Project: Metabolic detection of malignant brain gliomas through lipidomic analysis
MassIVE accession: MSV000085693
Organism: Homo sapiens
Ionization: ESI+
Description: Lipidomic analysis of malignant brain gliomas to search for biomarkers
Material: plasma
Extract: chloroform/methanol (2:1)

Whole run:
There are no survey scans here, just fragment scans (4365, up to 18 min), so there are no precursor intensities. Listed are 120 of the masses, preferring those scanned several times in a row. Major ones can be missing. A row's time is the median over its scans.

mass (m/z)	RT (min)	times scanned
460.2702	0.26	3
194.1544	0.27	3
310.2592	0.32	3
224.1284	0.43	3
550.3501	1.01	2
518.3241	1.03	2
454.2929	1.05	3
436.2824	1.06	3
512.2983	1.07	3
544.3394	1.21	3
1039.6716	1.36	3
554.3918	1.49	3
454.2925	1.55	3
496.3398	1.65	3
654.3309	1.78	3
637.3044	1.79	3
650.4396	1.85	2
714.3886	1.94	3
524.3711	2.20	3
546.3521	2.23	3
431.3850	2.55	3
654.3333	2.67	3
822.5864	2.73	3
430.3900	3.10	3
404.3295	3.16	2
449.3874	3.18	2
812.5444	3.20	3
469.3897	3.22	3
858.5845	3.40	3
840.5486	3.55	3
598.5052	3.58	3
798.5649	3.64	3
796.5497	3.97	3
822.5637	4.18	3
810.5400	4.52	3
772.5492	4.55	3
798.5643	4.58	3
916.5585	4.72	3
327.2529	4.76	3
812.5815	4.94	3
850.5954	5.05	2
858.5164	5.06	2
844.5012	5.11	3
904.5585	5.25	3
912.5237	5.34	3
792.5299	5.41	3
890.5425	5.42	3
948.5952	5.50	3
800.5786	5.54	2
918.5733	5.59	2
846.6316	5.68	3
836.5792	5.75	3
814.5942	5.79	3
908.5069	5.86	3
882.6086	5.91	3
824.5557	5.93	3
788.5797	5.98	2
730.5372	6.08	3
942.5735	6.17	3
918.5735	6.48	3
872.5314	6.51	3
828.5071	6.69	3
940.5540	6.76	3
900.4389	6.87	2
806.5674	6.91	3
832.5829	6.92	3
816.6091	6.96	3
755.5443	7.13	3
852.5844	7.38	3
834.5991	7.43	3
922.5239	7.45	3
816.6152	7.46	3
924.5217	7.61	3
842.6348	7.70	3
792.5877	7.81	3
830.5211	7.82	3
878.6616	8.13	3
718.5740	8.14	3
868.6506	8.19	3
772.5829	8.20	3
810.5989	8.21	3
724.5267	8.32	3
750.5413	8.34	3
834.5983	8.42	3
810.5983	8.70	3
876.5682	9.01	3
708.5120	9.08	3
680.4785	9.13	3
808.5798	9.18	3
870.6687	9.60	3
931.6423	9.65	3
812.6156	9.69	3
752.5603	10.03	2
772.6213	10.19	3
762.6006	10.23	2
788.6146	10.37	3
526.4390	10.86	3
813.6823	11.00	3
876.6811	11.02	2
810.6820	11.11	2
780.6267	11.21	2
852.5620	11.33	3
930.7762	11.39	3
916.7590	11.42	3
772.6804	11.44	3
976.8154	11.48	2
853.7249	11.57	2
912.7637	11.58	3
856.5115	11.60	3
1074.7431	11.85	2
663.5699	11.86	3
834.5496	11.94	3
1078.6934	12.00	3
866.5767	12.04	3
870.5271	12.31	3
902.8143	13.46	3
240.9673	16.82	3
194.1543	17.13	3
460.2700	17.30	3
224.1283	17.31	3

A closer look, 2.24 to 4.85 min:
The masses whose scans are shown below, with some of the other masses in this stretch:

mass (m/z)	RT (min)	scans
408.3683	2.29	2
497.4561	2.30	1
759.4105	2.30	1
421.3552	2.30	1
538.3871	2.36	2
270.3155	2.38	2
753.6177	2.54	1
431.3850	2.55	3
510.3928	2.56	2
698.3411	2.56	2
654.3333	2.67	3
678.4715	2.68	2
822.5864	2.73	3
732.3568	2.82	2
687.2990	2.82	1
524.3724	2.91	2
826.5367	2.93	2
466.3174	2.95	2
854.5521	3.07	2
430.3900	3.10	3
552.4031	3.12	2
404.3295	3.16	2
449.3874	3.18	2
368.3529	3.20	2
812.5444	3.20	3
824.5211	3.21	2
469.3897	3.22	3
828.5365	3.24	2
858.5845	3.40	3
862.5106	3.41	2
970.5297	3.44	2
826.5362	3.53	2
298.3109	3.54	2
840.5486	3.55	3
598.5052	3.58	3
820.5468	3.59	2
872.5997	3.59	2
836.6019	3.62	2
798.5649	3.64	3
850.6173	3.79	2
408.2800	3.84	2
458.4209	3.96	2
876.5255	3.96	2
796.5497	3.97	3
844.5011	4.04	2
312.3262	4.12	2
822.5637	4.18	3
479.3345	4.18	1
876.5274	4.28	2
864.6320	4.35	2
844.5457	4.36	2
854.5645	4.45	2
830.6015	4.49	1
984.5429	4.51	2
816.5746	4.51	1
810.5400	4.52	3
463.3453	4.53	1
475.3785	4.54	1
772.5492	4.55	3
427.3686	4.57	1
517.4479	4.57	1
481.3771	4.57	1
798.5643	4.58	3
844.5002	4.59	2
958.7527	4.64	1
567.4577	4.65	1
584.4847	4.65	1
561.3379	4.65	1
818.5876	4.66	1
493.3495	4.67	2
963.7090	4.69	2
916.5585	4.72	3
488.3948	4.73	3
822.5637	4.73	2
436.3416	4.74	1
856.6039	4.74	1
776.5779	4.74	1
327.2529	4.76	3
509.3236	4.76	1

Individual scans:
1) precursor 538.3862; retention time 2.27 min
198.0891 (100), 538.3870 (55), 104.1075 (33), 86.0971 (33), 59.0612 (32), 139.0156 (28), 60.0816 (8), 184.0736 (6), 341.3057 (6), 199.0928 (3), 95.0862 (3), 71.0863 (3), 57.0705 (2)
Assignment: Likely formula C27H56NO7P ([M+H]+, ion C27H57NO7P+). Likely class: Glycerophospholipids.
Candidates, with the chance of each: CCCCCCCCCCCCCCCCOCC(COP(=O)(OC)OCC[N+](C)(C)C)OC(C)=O as [M]+ (12%); CCCCCCCCCCCCCCCCCC(=O)OCC(O)COP(=O)([O-])OCCC[N+](C)(C)C as [M+H]+ (5%); CCCCCCCCCCCCCCCCCC(=O)OCC(COP(=O)(O)OCC[N+](C)(C)C)OC as [M+H]+ (3%); none of these (80%)
Assigned peaks: m/z 60.0816 C3H10N+; m/z 86.0971 C5H12N+; m/z 104.1075 C5H14NO+; m/z 139.0156 C3H8O4P+; m/z 198.0891 C6H17NO4P+; m/z 341.3057 C21H41O3+ loss of C6H16NO4P; m/z 538.3870 C27H57NO7P+ precursor

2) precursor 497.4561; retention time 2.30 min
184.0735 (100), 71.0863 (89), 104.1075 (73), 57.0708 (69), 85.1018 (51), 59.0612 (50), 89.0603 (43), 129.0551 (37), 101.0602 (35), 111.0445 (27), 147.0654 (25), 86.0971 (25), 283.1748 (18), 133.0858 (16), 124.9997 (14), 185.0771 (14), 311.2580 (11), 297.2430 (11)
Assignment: Small ions: 104.1075 C5H14NO+, 89.0603 C4H9O2+, 86.0971 C5H12N+, 85.1018 C6H13+, 71.0863 C5H11+, 59.0612 C2H7N2+, 57.0708 C4H9+. No confident formula. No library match.

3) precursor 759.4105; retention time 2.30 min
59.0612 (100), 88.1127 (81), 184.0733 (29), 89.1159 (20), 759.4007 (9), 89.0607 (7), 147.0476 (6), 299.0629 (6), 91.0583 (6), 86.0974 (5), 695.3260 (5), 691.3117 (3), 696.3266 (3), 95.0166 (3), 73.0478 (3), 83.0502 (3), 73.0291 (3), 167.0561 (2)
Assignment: Ion formula probably C38H63O15+. This spectrum alone may not be enough to confirm it. Much of the strong signal is not assigned to this ion.

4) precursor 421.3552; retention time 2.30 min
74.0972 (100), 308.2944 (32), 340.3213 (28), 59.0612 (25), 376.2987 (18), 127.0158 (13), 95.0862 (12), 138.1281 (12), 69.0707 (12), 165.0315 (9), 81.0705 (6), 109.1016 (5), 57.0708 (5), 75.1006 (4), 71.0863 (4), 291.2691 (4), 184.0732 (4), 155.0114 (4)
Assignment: Neutral losses: C2H7N to 376.2987. Small ions: 138.1281 C9H16N+, 109.1016 C8H13+, 95.0862 C7H11+, 81.0705 C6H9+, 74.0972 C4H12N+, 69.0707 C5H9+, 59.0612 C2H7N2+. No confident formula. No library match.

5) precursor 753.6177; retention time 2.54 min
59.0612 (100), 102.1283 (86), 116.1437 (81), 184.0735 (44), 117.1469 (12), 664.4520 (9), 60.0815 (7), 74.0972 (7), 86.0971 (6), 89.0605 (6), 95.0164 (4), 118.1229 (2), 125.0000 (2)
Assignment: Small ions: 116.1437 C7H18N+, 102.1283 C6H16N+, 89.0605 C4H9O2+, 86.0971 C5H12N+, 74.0972 C4H12N+, 60.0815 C3H10N+, 59.0612 C2H7N2+. No confident formula. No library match.

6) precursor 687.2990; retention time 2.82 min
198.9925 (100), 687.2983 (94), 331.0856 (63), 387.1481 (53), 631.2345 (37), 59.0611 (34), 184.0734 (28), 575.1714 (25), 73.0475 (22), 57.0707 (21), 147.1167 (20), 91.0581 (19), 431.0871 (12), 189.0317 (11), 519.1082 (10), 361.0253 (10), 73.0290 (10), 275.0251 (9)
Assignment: Small ions: 73.0290 C3H5O2+, 59.0611 C2H7N2+, 57.0707 C4H9+. No confident formula. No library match.

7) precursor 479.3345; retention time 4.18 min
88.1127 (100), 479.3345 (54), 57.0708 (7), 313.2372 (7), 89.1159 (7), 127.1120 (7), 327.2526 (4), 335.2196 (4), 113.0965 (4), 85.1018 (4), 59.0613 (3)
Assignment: Composition C26H48NaO6+; not identified further. Another ion of the same compound would help confirm this. Much of the strong signal is not assigned to this ion.

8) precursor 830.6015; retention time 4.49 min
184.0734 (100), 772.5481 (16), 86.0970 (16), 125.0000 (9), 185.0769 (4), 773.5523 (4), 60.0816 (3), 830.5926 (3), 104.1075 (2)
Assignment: Ion formula probably C49H85NO7P+.
Assigned peaks: m/z 86.0970 C5H12N+; m/z 125.0000 C2H6O4P+; m/z 772.5481 C46H77O7P+•

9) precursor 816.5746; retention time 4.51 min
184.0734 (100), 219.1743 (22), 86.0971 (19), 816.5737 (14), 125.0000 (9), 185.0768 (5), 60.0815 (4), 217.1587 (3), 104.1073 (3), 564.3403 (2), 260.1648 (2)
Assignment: Ion formula probably C44H83NO10P+.
Assigned peaks: m/z 86.0971 C5H12N+; m/z 125.0000 C2H6O4P+; m/z 219.1743 C15H23O+; m/z 816.5737 C44H83NO10P+ precursor

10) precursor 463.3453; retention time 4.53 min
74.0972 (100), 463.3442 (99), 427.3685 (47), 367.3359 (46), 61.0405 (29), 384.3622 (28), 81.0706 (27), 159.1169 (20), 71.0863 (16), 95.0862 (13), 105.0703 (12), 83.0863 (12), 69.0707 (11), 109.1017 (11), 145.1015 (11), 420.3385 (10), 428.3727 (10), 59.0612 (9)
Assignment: Neutral losses: HCl to 427.3685. Small ions: 159.1169 C12H15+, 145.1015 C11H13+, 109.1017 C8H13+, 105.0703 C8H9+, 95.0862 C7H11+, 83.0863 C6H11+, 81.0706 C6H9+, 74.0972 C4H12N+, 71.0863 C5H11+, 69.0707 C5H9+, 59.0612 C2H7N2+. No confident formula. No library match.

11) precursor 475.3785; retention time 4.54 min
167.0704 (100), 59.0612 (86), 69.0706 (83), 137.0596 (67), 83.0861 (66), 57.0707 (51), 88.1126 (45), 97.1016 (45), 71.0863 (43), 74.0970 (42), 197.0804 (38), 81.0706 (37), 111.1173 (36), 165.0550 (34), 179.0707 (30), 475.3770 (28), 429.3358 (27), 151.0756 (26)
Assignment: Ion formula probably C30H51O4+. Another ion of the same compound would help confirm this.
Assigned peaks: m/z 57.0707 C4H9+; m/z 69.0706 C5H9+; m/z 71.0863 C5H11+; m/z 81.0706 C6H9+; m/z 83.0861 C6H11+; m/z 97.1016 C7H13+; m/z 111.1173 C8H15+; m/z 137.0596 C8H9O2+; m/z 151.0756 C9H11O2+; m/z 165.0550 C9H9O3+; m/z 167.0704 C9H11O3+; m/z 179.0707 C10H11O3+; m/z 197.0804 C10H13O4+; m/z 429.3358 C28H45O3+ loss of C2H6O; m/z 475.3770 C30H51O4+ precursor

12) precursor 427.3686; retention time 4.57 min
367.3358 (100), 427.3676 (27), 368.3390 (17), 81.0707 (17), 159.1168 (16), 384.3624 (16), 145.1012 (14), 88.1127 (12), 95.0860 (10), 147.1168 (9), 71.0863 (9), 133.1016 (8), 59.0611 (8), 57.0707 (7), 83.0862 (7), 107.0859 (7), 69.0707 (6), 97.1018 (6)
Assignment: Neutral losses: HNCO to 384.3624. Small ions: 133.1016 C10H13+, 107.0859 C8H11+, 97.1018 C7H13+, 95.0860 C7H11+, 88.1127 C5H14N+, 83.0862 C6H11+, 81.0707 C6H9+, 71.0863 C5H11+, 69.0707 C5H9+, 59.0611 C2H7N2+, 57.0707 C4H9+. Tentative formulas, best first: C28H47N2O+, score 0.44. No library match.

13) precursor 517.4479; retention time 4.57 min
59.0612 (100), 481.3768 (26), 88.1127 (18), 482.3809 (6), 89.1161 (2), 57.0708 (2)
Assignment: Small ions: 88.1127 C5H14N+, 59.0612 C2H7N2+. Tentative formulas, best first: C36H57N2+, score 0.18. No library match.

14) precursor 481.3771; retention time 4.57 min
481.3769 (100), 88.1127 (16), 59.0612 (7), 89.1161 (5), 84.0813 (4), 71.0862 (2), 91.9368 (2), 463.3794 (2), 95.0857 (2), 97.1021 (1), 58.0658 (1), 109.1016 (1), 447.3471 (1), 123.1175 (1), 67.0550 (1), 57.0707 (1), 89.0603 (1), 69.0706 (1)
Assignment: Small ions: 123.1175 C9H15+, 109.1016 C8H13+, 97.1021 C7H13+, 95.0857 C7H11+, 89.0603 C4H9O2+, 88.1127 C5H14N+, 84.0813 C5H10N+, 71.0862 C5H11+, 69.0706 C5H9+, 67.0550 C5H7+, 59.0612 C2H7N2+, 58.0658 C3H8N+, 57.0707 C4H9+. No confident formula. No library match.

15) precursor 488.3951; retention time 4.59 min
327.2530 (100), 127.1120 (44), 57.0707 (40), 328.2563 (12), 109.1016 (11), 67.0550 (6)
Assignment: Ion formula probably C27H54NO6+.
Assigned peaks: m/z 57.0707 C4H9+; m/z 67.0550 C5H7+; m/z 109.1016 C8H13+; m/z 127.1120 C8H15O+; m/z 327.2530 C19H35O4+ loss of C8H19NO2

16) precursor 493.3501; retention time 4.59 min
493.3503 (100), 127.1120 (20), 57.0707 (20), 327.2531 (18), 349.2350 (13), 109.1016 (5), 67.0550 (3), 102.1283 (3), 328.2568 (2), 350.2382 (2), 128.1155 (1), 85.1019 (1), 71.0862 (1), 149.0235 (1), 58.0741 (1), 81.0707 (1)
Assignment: Ion formula probably C27H50NaO6+.
Assigned peaks: m/z 57.0707 C4H9+; m/z 67.0550 C5H7+; m/z 85.1019 C6H13+; m/z 109.1016 C8H13+; m/z 127.1120 C8H15O+; m/z 349.2350 C19H34NaO4+ loss of C8H16O2; m/z 493.3503 C27H50NaO6+ precursor

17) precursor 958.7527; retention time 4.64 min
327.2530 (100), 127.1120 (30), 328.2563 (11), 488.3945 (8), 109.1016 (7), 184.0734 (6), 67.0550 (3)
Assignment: Ion formula probably C54H104NO12+.
Assigned peaks: m/z 109.1016 C8H13+; m/z 127.1120 C8H15O+; m/z 327.2530 C19H35O4+; m/z 488.3945 C27H54NO6+

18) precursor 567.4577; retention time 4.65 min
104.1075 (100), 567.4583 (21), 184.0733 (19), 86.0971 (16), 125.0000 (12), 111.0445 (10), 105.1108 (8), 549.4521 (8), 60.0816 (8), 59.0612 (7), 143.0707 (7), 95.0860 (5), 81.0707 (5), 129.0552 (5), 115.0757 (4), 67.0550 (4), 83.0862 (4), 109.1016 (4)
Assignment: Small ions: 104.1075 C5H14NO+, 95.0860 C7H11+, 86.0971 C5H12N+, 81.0707 C6H9+, 60.0816 C3H10N+, 59.0612 C2H7N2+. No confident formula. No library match.

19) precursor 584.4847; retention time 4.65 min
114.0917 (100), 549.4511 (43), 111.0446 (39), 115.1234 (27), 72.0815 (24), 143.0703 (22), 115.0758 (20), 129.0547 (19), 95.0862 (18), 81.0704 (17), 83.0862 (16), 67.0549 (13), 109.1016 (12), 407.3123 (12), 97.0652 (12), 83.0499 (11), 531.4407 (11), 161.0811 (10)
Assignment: Ion formula probably C34H66NO6+. A better scan would help confirm this.
Assigned peaks: m/z 67.0549 C5H7+; m/z 81.0704 C6H9+; m/z 83.0499 C5H7O+; m/z 83.0862 C6H11+; m/z 95.0862 C7H11+; m/z 97.0652 C6H9O+; m/z 109.1016 C8H13+; m/z 111.0446 C6H7O2+; m/z 115.0758 C6H11O2+; m/z 129.0547 C6H9O3+; m/z 143.0703 C7H11O3+; m/z 161.0811 C7H13O4+; m/z 531.4407 C34H59O4+ loss of 2 H2O + NH3; m/z 549.4511 C34H61O5+ loss of H2O + NH3

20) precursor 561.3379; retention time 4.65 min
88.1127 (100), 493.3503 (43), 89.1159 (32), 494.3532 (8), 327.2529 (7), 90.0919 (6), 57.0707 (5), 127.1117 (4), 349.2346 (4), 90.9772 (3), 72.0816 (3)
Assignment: Small ions: 90.0919 C4H12NO+, 88.1127 C5H14N+. No confident formula. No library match.

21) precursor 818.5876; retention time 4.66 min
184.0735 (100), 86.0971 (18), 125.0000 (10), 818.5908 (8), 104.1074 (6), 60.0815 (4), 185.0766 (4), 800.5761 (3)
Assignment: A weak lead: PC 36:2;O2, C44H84NO10P, [M+H]+.
Assigned peaks: m/z 86.0971 C5H12N+; m/z 104.1074 C5H14NO+; m/z 125.0000 C2H6O4P+; m/z 818.5908 C44H85NO10P+ precursor

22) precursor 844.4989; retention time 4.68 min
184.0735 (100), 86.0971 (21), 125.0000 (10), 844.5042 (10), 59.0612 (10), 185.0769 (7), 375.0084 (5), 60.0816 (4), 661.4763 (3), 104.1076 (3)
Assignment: Small ions: 86.0971 C5H12N+, 59.0612 C2H7N2+. No confident formula. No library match.

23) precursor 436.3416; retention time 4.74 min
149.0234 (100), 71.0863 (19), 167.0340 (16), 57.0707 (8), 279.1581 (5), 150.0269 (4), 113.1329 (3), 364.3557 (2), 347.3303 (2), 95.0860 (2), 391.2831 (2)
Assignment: Likely formula C26H42O4 ([M+NH4]+, ion C26H46NO4+).
Candidates for C26H42O4 [M+NH4]+, with the chance of each: Dinonyl phthalate, CCCCCCCCCOC(=O)c1ccccc1C(=O)OCCCCCCCCC (11%); Octyl decyl phthalate, CCCCCCCCCCOC(=O)c1ccccc1C(=O)OCCCCCCCC (5%); 1-O-heptyl 2-O-undecyl benzene-1,2-dicarboxylate, CCCCCCCCCCCOC(=O)c1ccccc1C(=O)OCCCCCCC (4%); bis(2-ethylheptyl) benzene-1,2-dicarboxylate, CCCCCC(CC)COC(=O)c1ccccc1C(=O)OCC(CC)CCCCC (3%); none of these (77%)
Assigned peaks: m/z 57.0707 C4H9+; m/z 71.0863 C5H11+; m/z 149.0234 C8H5O3+; m/z 167.0340 C8H7O4+; m/z 279.1581 C16H23O4+ loss of C10H23N

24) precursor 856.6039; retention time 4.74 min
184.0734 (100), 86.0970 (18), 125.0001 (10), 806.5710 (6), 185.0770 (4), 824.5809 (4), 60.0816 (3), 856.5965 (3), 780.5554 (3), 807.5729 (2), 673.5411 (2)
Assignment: Ion formula probably C45H88NNaO10P+. Another ion of the same compound would help confirm this.
Assigned peaks: m/z 86.0970 C5H12N+

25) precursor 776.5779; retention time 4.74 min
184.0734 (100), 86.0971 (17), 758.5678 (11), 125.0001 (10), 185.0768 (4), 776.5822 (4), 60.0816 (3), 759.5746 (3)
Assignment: Likely formula C42H82NO9P ([M+H]+, ion C42H83NO9P+). Likely class: Glycerophospholipids.
Assigned peaks: m/z 86.0971 C5H12N+; m/z 125.0001 C2H6O4P+; m/z 758.5678 C42H81NO8P+ loss of H2O; m/z 776.5822 C42H83NO9P+ precursor

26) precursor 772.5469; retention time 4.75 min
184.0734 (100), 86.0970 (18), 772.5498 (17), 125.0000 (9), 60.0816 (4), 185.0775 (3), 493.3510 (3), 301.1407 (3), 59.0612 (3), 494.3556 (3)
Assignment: Probably PC 34:3;O, C42H78NO9P, as [M+H]+.
Assigned peaks: m/z 86.0970 C5H12N+; m/z 125.0000 C2H6O4P+; m/z 772.5498 C42H79NO9P+ precursor

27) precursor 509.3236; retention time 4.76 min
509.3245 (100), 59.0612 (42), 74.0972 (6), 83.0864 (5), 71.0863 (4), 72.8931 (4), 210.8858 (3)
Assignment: Composition C27H50KO6+; not identified further. Another ion of the same compound would help confirm this.

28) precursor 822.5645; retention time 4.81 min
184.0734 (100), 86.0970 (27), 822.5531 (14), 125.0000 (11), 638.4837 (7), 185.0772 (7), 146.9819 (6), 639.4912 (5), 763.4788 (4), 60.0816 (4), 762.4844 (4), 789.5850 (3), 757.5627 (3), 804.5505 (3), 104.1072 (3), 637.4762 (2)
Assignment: Likely formula C46H80NO9P ([M+H]+, ion C46H81NO9P+).
Assigned peaks: m/z 86.0970 C5H12N+; m/z 125.0000 C2H6O4P+; m/z 638.4837 C40H64NO5+; m/z 639.4912 C41H68O3P+ loss of C5H13NO6

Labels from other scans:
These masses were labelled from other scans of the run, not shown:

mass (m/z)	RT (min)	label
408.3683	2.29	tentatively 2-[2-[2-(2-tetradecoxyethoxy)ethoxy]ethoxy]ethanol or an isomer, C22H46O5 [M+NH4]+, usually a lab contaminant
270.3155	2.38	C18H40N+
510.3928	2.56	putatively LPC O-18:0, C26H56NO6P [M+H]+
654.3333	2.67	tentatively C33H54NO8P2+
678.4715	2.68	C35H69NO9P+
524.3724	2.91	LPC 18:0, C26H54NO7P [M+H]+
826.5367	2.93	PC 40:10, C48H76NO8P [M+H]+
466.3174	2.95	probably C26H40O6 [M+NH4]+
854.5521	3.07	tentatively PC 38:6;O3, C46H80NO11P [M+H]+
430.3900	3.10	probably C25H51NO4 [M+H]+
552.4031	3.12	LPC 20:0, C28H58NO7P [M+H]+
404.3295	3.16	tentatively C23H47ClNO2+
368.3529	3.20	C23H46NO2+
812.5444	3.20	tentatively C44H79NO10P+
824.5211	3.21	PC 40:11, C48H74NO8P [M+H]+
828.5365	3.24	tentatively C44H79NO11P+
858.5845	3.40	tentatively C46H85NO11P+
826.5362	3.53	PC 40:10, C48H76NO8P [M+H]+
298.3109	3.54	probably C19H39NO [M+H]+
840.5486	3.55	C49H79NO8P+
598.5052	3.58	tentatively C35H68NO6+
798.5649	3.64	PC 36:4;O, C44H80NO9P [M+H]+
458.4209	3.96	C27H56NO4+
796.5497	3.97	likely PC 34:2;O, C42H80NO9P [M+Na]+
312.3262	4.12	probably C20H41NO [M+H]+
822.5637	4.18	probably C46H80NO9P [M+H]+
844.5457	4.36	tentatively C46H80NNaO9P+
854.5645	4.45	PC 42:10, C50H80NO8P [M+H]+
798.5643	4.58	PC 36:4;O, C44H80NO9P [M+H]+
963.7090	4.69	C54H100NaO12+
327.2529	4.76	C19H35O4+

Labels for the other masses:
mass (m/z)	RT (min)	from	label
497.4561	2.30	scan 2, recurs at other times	unlabelled (perhaps background, or a peak's tail)
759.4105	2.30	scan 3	tentatively C38H63O15+ (the spectrum may be mixed)
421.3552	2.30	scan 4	unlabelled
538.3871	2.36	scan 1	probably C27H56NO7P [M+H]+
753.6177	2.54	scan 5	unlabelled
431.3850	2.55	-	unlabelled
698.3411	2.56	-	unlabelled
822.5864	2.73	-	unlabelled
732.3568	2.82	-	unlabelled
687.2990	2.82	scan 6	unlabelled
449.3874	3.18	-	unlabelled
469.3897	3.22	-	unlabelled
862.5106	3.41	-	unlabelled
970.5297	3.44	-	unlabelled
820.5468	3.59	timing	probably [M+Na]+ of the molecule that gives 798.5649 (PC 36:4;O)
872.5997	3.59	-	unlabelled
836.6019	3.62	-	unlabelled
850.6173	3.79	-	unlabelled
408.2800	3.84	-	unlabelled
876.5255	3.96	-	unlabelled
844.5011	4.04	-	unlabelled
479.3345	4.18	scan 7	probably C26H48NaO6+ (the spectrum may be mixed)
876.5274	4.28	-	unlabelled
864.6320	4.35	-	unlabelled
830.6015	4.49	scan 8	tentatively C49H85NO7P+
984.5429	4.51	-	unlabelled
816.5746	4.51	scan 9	tentatively C44H83NO10P+
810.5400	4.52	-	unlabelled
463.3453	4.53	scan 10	unlabelled
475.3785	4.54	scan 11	tentatively C30H51O4+
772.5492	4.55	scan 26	likely PC 34:3;O, C42H78NO9P [M+H]+
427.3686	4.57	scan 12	unlabelled
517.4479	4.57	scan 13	unlabelled
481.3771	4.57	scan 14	unlabelled
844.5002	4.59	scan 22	unlabelled
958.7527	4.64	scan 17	tentatively C54H104NO12+
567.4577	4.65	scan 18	unlabelled
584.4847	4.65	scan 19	tentatively C34H66NO6+
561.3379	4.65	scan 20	unlabelled
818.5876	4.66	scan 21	tentatively PC 36:2;O2, C44H84NO10P [M+H]+
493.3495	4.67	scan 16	tentatively C27H50NaO6+
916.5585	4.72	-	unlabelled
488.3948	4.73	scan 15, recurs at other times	tentatively C27H54NO6+ (perhaps background, or a peak's tail)
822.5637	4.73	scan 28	probably C46H80NO9P [M+H]+
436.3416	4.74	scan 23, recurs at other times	probably C26H42O4 [M+NH4]+ (perhaps background, or a peak's tail)
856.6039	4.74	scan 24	tentatively C45H88NNaO10P+
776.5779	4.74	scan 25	probably C42H82NO9P [M+H]+
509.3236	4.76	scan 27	probably C27H50KO6+

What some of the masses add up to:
- At 3.64 min, 2 masses probably come from one molecule, PC 36:4;O (C44H80NO9P): 798.5649 [M+H]+ and 820.5468 [M+Na]+.